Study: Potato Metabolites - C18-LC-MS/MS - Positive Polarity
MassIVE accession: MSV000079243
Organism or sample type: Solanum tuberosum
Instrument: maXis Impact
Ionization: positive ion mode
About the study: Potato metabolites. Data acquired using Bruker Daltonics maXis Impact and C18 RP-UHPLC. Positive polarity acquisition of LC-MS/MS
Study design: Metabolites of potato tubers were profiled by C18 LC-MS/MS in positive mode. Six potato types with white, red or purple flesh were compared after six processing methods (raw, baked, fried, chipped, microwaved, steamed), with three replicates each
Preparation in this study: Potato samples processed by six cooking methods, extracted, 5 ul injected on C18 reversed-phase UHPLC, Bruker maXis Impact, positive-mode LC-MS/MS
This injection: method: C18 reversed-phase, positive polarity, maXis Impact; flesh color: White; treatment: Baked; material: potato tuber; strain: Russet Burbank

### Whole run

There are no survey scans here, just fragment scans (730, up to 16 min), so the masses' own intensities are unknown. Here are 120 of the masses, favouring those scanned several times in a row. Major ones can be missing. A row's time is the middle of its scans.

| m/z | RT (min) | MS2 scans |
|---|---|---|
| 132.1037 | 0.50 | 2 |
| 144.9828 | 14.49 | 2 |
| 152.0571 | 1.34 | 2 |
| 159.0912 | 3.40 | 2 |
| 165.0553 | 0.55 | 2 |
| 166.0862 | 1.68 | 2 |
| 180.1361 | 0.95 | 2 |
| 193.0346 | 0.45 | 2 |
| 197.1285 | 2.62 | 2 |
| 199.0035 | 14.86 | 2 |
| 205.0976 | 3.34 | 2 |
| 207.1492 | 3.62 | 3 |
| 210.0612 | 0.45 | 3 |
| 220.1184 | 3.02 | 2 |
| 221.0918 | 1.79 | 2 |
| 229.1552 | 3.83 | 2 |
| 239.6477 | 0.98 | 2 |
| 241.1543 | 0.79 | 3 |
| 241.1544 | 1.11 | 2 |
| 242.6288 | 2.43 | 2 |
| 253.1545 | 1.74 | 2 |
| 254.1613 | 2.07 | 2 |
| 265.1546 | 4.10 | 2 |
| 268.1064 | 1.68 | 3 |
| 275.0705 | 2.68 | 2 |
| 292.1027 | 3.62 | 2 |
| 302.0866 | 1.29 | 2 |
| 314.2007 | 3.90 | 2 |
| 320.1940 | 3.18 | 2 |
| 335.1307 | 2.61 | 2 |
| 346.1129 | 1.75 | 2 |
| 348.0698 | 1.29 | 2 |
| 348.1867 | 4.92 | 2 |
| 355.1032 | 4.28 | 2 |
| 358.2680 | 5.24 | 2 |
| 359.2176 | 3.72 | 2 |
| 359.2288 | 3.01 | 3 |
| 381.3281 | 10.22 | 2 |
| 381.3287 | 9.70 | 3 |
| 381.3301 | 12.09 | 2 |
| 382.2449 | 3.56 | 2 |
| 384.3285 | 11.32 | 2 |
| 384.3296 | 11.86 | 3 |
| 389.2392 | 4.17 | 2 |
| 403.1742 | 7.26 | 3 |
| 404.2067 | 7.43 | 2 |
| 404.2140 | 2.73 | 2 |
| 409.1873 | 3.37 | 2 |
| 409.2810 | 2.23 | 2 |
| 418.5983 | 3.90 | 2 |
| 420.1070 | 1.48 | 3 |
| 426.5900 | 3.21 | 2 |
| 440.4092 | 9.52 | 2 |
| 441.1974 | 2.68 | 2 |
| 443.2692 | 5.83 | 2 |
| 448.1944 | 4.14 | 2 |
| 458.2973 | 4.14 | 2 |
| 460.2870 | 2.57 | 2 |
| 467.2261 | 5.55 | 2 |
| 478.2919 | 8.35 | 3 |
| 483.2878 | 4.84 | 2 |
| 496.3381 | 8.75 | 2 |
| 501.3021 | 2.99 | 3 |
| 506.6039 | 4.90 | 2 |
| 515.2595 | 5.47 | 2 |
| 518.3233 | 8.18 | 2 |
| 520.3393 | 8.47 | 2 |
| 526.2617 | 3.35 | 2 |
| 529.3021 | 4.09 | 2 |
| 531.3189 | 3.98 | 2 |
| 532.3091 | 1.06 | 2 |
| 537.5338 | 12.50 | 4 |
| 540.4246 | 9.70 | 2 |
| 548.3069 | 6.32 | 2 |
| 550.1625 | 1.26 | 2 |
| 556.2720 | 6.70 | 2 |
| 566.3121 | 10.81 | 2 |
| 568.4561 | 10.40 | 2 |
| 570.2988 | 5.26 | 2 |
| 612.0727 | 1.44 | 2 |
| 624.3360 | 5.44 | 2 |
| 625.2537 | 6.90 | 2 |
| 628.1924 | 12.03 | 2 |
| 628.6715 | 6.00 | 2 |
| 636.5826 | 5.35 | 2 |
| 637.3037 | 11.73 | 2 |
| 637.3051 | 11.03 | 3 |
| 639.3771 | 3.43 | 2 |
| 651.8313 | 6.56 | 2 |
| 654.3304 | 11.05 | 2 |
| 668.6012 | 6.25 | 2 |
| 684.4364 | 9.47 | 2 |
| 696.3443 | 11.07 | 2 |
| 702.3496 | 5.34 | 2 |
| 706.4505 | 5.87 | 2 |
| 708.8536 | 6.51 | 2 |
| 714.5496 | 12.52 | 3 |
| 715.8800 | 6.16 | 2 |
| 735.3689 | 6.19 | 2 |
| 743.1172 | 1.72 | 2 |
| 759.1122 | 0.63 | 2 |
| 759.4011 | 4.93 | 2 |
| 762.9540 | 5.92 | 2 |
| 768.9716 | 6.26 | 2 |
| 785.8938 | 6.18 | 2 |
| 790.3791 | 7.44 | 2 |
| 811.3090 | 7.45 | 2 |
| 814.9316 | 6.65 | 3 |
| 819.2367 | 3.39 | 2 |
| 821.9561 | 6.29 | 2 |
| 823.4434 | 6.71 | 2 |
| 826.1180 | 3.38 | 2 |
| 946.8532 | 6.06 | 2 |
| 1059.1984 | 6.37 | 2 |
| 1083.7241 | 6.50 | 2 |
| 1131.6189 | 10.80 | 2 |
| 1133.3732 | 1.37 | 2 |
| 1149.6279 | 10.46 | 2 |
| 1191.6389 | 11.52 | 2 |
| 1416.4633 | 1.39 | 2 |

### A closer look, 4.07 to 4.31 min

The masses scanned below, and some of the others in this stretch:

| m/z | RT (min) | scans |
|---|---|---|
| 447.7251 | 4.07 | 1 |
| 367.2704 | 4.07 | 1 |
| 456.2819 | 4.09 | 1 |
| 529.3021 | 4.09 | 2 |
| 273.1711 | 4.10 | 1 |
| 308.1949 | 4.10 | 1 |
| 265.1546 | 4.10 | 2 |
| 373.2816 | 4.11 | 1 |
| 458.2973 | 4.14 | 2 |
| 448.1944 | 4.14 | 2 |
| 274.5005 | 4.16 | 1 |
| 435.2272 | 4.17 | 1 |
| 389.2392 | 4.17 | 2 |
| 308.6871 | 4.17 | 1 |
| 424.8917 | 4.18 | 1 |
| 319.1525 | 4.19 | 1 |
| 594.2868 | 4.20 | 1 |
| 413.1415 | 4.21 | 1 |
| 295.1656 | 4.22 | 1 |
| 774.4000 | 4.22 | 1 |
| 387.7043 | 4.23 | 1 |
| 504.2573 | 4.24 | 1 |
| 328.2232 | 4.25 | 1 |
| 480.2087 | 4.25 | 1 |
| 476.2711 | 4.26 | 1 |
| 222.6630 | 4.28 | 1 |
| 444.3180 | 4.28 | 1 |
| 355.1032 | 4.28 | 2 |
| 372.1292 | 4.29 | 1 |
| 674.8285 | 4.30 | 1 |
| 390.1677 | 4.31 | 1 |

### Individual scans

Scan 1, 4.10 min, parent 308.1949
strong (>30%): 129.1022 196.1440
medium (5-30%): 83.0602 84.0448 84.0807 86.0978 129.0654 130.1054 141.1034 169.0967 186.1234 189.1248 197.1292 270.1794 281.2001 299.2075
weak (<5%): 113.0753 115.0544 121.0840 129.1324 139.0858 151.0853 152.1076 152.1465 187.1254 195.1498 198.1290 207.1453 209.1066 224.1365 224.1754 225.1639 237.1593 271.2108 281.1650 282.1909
Small ions: 141.1034 C7H13N2O+, 84.0807 C5H10N+, 84.0448 C4H6NO+, 83.0602 C4H7N2+. Commonly read as 84.0807 (lysine or pipecolate immonium), though other structures fit.

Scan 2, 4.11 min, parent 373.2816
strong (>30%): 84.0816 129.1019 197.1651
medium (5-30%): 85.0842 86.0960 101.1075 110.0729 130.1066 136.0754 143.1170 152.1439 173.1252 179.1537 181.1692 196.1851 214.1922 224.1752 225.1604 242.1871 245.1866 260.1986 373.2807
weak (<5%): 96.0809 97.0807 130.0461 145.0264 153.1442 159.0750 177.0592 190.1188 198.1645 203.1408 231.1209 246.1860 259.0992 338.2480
[M+H]+ of C18H36N4O4; a weak lead is Leu-Lys-Leu, CC(C)CC(N)C(=O)NC(CCCCN)C(=O)NC(CC(C)C)C(=O)O or something close to it. Likely class: Polypeptides.
Peak formulas, by exact mass:
  373.2807 = C18H37N4O4+ (precursor)
  245.1866 = C12H25N2O3+ (C6H12N2O lost)
  242.1871 = C12H24N3O2+ (C6H13NO2 lost)
  225.1604 = C12H21N2O2+ (C6H16N2O2 lost)
  224.1752 = C12H22N3O+ (C6H15NO3 lost)
  214.1922 = C11H24N3O+ (C7H13NO3 lost)
  197.1651 = C11H21N2O+ (C7H16N2O3 lost)
  181.1692 = C11H21N2+ (C7H16N2O4 lost)
  179.1537 = C11H19N2+ (C7H18N2O4 lost)
  152.1439 = C10H18N+
  143.1170 = C7H15N2O+
  136.0754 = C8H10NO+
  101.1075 = C5H13N2+
  86.0960 = C5H12N+
  84.0816 = C5H10N+

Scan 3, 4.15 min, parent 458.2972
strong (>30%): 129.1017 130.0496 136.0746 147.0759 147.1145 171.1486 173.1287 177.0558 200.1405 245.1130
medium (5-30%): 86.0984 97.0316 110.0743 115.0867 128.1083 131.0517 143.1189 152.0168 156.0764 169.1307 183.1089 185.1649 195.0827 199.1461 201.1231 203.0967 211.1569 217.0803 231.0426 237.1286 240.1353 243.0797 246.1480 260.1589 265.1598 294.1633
[M+H]+ of C21H39N5O6; a weak lead is CCC(C)C(NC(=O)C(NC(=O)C(N)C(C)C)C(C)C)C(=O)NC(CCC(N)=O)C(=O)O or something close to it. A better scan would help confirm this.
Chance of each structure for C21H39N5O6 [M+H]+:
  CCC(C)C(NC(=O)C(NC(=O)C(N)C(C)C)C(C)C)C(=O)NC(CCC(N)=O)C(=O)O (0.27)
  CC(C)CC(NC(=O)C(NC(=O)C(N)C(C)C)C(C)C)C(=O)NC(CCC(N)=O)C(=O)O (in silico) (0.10)
  none of these (0.63)
Peak formulas, by exact mass:
  260.1589 = C11H22N3O4+ (C10H18N2O2 lost)
  246.1480 = C15H20NO2+
  245.1130 = C10H17N2O5+
  243.0797 = C18H11O+
  240.1353 = C11H18N3O3+
  237.1286 = C17H17O+
  201.1231 = C9H17N2O3+
  200.1405 = C9H18N3O2+
  185.1649 = C10H21N2O+
  183.1089 = C4H15N4O4+
  177.0558 = C10H9O3+
  173.1287 = C8H17N2O2+
  171.1486 = C9H19N2O+
  156.0764 = C6H10N3O2+
  147.0759 = C5H11N2O3+
  143.1189 = C7H15N2O+
  130.0496 = C5H8NO3+
  128.1083 = C7H14NO+
  115.0867 = C5H11N2O+

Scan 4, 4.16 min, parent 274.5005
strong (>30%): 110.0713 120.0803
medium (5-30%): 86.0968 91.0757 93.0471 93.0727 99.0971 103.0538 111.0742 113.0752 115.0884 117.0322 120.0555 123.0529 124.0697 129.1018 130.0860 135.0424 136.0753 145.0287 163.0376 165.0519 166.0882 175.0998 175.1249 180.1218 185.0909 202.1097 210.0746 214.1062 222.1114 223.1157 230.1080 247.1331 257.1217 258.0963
No annotation.

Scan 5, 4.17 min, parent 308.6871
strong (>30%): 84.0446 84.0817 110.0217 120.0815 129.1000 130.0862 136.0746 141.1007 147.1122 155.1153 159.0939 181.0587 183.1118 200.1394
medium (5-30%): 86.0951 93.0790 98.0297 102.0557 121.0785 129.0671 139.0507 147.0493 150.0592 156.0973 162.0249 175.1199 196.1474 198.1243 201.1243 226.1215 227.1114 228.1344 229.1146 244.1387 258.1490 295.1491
Small ions: 102.0557 C4H8NO2+, 84.0817 C5H10N+, 84.0446 C4H6NO+. Commonly read as 84.0817 (lysine or pipecolate immonium), 84.0446 (glutamate or glutamine fragment), though other structures fit.

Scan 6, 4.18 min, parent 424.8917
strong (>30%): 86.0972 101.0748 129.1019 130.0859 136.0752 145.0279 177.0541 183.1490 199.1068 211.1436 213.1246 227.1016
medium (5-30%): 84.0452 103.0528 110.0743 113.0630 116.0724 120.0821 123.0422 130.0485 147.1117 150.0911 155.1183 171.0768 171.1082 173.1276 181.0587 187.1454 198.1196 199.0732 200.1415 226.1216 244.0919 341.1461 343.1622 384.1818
Small ions: 147.1117 C6H15N2O2+, 86.0972 C5H12N+, 84.0452 C4H6NO+. Commonly read as 86.0972 (leucine or isoleucine immonium), 84.0452 (glutamate or glutamine fragment), though other structures fit.

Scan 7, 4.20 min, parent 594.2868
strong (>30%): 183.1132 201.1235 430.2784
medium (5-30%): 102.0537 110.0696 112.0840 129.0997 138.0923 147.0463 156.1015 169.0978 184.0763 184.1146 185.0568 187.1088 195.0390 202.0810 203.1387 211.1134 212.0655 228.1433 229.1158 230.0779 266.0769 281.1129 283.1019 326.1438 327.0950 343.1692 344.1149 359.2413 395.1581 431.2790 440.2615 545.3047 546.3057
Small ions: 138.0923 C8H12NO+, 102.0537 C4H8NO2+.

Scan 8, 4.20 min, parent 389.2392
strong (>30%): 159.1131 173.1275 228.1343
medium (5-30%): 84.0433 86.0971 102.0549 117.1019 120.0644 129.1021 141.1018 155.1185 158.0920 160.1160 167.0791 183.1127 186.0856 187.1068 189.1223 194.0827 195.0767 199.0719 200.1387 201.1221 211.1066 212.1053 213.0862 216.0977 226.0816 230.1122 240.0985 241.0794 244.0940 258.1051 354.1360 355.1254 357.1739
Likely formula C17H32N4O6 ([M+H]+, ion C17H33N4O6+). A better scan would help confirm this.
Chance of each structure for C17H32N4O6 [M+H]+:
  CCC(C)C(NC(=O)C(N)CO)C(=O)NC(C(=O)NC(C)C(=O)O)C(C)C (0.08)
  CC(C)CC(N)C(=O)NC(CO)C(=O)NC(C(=O)NC(C)C(=O)O)C(C)C (in silico) (0.04)
  none of these (0.88)
Peak formulas, by exact mass:
  244.0940 = C9H14N3O5+ (C8H19NO lost)
  230.1122 = C9H16N3O4+ (C8H17NO2 lost)
  228.1343 = C10H18N3O3+ (C7H15NO3 lost)
  216.0977 = C8H14N3O4+ (C9H19NO2 lost)
  213.0862 = C9H13N2O4+ (C8H20N2O2 lost)
  211.1066 = C10H15N2O3+ (C7H18N2O3 lost)
  201.1221 = C9H17N2O3+ (C8H16N2O3 lost)
  200.1387 = C9H18N3O2+ (C8H15NO4 lost)
  199.0719 = C8H11N2O4+ (C9H22N2O2 lost)
  195.0767 = C9H11N2O3+
  194.0827 = C10H12NO3+
  189.1223 = C8H17N2O3+
  187.1068 = C8H15N2O3+
  183.1127 = C9H15N2O2+
  173.1275 = C8H17N2O2+
  159.1131 = C7H15N2O2+
  158.0920 = C6H12N3O2+
  155.1185 = C8H15N2O+
  141.1018 = C7H13N2O+
  117.1019 = C5H13N2O+
  102.0549 = C4H8NO2+
  86.0971 = C5H12N+

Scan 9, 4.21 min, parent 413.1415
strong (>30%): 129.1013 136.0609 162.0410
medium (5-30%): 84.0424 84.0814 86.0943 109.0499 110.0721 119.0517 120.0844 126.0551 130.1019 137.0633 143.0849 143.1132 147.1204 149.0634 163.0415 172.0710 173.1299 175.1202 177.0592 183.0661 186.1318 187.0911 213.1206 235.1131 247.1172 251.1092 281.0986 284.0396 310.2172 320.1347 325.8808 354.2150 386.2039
Likely N6-Threonylcarbamoyladenosine, CC(O)C(NC(=O)Nc1ncnc2c1ncn2C1OC(CO)C(O)C1O)C(=O)O or a close isomer (C15H20N6O8, [M+H]+).
Chance of each structure for C15H20N6O8 [M+H]+:
  N6-Threonylcarbamoyladenosine, CC(O)C(NC(=O)Nc1ncnc2c1ncn2C1OC(CO)C(O)C1O)C(=O)O (0.45)
  CC(O)C(NC(=O)Nc1ncnc2c1ncn2C1(CO)OCC(O)C1O)C(=O)O (0.05)
  none of these (0.50)
Peak formulas, by exact mass:
  320.1347 = C14H18N5O4+ (CH3NO4 lost)
  251.1092 = C6H15N6O5+ (C9H6O3 lost)
  235.1131 = C6H15N6O4+ (C9H6O4 lost)
  173.1299 = C8H17N2O2+
  172.0710 = C6H10N3O3+
  143.0849 = C11H11+
  126.0551 = C6H8NO2+
  110.0721 = C5H8N3+
  84.0814 = C5H10N+

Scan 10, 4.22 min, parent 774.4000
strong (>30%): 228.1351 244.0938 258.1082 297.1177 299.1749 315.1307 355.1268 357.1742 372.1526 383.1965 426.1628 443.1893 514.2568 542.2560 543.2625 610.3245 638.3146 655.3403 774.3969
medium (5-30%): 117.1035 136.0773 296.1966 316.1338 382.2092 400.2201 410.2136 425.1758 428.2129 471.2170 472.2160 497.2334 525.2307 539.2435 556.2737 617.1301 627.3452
Likely formula C32H55N9O13 ([M+H]+, ion C32H56N9O13+).
Peak formulas, by exact mass:
  774.3969 = C32H56N9O13+ (precursor)
  655.3403 = C28H47N8O10+ (C4H9NO3 lost)
  228.1351 = C10H18N3O3+
  117.1035 = C5H13N2O+

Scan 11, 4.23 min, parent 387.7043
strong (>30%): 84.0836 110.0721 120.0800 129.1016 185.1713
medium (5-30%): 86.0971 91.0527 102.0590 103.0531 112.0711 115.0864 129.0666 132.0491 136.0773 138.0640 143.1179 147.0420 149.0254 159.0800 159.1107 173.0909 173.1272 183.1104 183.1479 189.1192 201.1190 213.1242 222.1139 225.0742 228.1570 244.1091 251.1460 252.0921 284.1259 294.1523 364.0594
Small ions: 115.0864 C5H11N2O+, 86.0971 C5H12N+. Commonly read as 86.0971 (leucine or isoleucine immonium), though other structures fit.

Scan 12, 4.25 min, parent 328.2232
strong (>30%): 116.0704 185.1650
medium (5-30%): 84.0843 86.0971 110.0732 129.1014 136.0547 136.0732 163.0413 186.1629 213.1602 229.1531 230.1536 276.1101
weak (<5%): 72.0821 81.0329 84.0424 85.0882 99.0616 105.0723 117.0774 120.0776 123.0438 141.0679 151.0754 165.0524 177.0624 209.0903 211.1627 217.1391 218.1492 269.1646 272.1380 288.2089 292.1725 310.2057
Likely formula C16H29N3O4 ([M+H]+, ion C16H30N3O4+).
Chance of each structure for C16H29N3O4 [M+H]+:
  Val-Leu-Pro, CC(C)CC(NC(=O)C(N)C(C)C)C(=O)N1CCCC1C(=O)O (0.25)
  Val-Ile-Pro, CCC(C)C(NC(=O)C(N)C(C)C)C(=O)N1CCCC1C(=O)O (0.10)
  none of these (0.65)
Peak formulas, by exact mass:
  230.1536 = C15H20NO+
  229.1531 = C11H21N2O3+ (C5H9NO lost)
  213.1602 = C11H21N2O2+ (C5H9NO2 lost)
  185.1650 = C10H21N2O+ (C6H9NO3 lost)
  116.0704 = C5H10NO2+
  86.0971 = C5H12N+
  81.0329 = C5H5O+

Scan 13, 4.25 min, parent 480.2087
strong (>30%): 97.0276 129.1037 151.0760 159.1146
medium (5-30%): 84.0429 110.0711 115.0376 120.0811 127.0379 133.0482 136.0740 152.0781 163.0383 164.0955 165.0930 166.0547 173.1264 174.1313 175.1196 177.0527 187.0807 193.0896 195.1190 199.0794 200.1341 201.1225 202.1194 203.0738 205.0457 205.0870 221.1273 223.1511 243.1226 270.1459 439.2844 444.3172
Ion formula probably C20H34NO12+. A better scan would help confirm this.

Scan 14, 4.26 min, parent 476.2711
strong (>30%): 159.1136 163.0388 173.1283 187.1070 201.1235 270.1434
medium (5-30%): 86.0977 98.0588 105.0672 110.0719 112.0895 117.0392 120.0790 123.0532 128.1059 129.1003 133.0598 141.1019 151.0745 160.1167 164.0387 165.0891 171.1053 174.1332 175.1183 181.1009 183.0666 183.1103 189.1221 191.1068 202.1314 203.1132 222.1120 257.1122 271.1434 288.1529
Small ions: 86.0977 C5H12N+. Commonly read as 86.0977 (leucine or isoleucine immonium), though other structures fit.

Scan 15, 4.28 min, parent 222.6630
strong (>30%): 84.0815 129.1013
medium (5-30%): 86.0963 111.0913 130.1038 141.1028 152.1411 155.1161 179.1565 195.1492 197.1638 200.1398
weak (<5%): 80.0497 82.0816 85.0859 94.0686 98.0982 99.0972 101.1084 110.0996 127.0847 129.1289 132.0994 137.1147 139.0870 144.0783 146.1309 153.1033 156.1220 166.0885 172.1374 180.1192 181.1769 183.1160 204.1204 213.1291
No confident match or formula.

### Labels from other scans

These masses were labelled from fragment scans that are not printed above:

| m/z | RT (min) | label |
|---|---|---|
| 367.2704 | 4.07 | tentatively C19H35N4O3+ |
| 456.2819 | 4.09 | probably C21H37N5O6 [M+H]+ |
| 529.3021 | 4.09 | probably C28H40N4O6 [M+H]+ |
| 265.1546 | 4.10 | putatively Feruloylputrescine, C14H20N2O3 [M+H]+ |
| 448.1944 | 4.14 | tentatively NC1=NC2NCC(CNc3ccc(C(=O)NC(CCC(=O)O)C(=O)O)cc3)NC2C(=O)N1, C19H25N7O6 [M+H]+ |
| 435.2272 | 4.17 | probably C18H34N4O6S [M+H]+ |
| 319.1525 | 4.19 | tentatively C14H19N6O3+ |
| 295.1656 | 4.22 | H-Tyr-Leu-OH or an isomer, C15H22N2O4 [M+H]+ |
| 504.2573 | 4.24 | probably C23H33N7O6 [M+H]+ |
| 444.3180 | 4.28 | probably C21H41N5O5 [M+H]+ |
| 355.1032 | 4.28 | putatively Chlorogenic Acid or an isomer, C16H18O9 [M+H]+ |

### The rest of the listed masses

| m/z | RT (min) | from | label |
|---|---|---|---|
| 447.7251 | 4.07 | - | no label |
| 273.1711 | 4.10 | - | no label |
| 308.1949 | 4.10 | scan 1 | no label |
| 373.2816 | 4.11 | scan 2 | tentatively Leu-Lys-Leu or an isomer, C18H36N4O4 [M+H]+ |
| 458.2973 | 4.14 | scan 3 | tentatively CCC(C)C(NC(=O)C(NC(=O)C(N)C(C)C)C(C)C)C(=O)NC(CCC(N)=O)C(=O)O or an isomer, C21H39N5O6 [M+H]+ |
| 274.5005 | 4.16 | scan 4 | no label |
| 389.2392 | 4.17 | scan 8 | probably C17H32N4O6 [M+H]+ |
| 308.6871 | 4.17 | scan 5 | no label |
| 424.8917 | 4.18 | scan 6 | no label |
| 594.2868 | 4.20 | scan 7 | no label |
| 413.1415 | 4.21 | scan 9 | likely N6-Threonylcarbamoyladenosine or an isomer, C15H20N6O8 [M+H]+ |
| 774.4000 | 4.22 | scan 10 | probably C32H55N9O13 [M+H]+ |
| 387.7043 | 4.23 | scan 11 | no label |
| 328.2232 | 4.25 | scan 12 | probably C16H29N3O4 [M+H]+ |
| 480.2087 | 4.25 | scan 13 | tentatively C20H34NO12+ |
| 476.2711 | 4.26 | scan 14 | no label |
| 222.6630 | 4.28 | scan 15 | no label |
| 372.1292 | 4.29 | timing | probably [M+NH4]+ of the molecule that gives 355.1032 (putatively Chlorogenic Acid or an isomer) |
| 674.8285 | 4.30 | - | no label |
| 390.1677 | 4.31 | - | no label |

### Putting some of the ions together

- At 4.28 min, 2 masses probably come from one molecule, putatively Chlorogenic Acid or an isomer (C16H18O9): 355.1032 [M+H]+ and 372.1292 [M+NH4]+.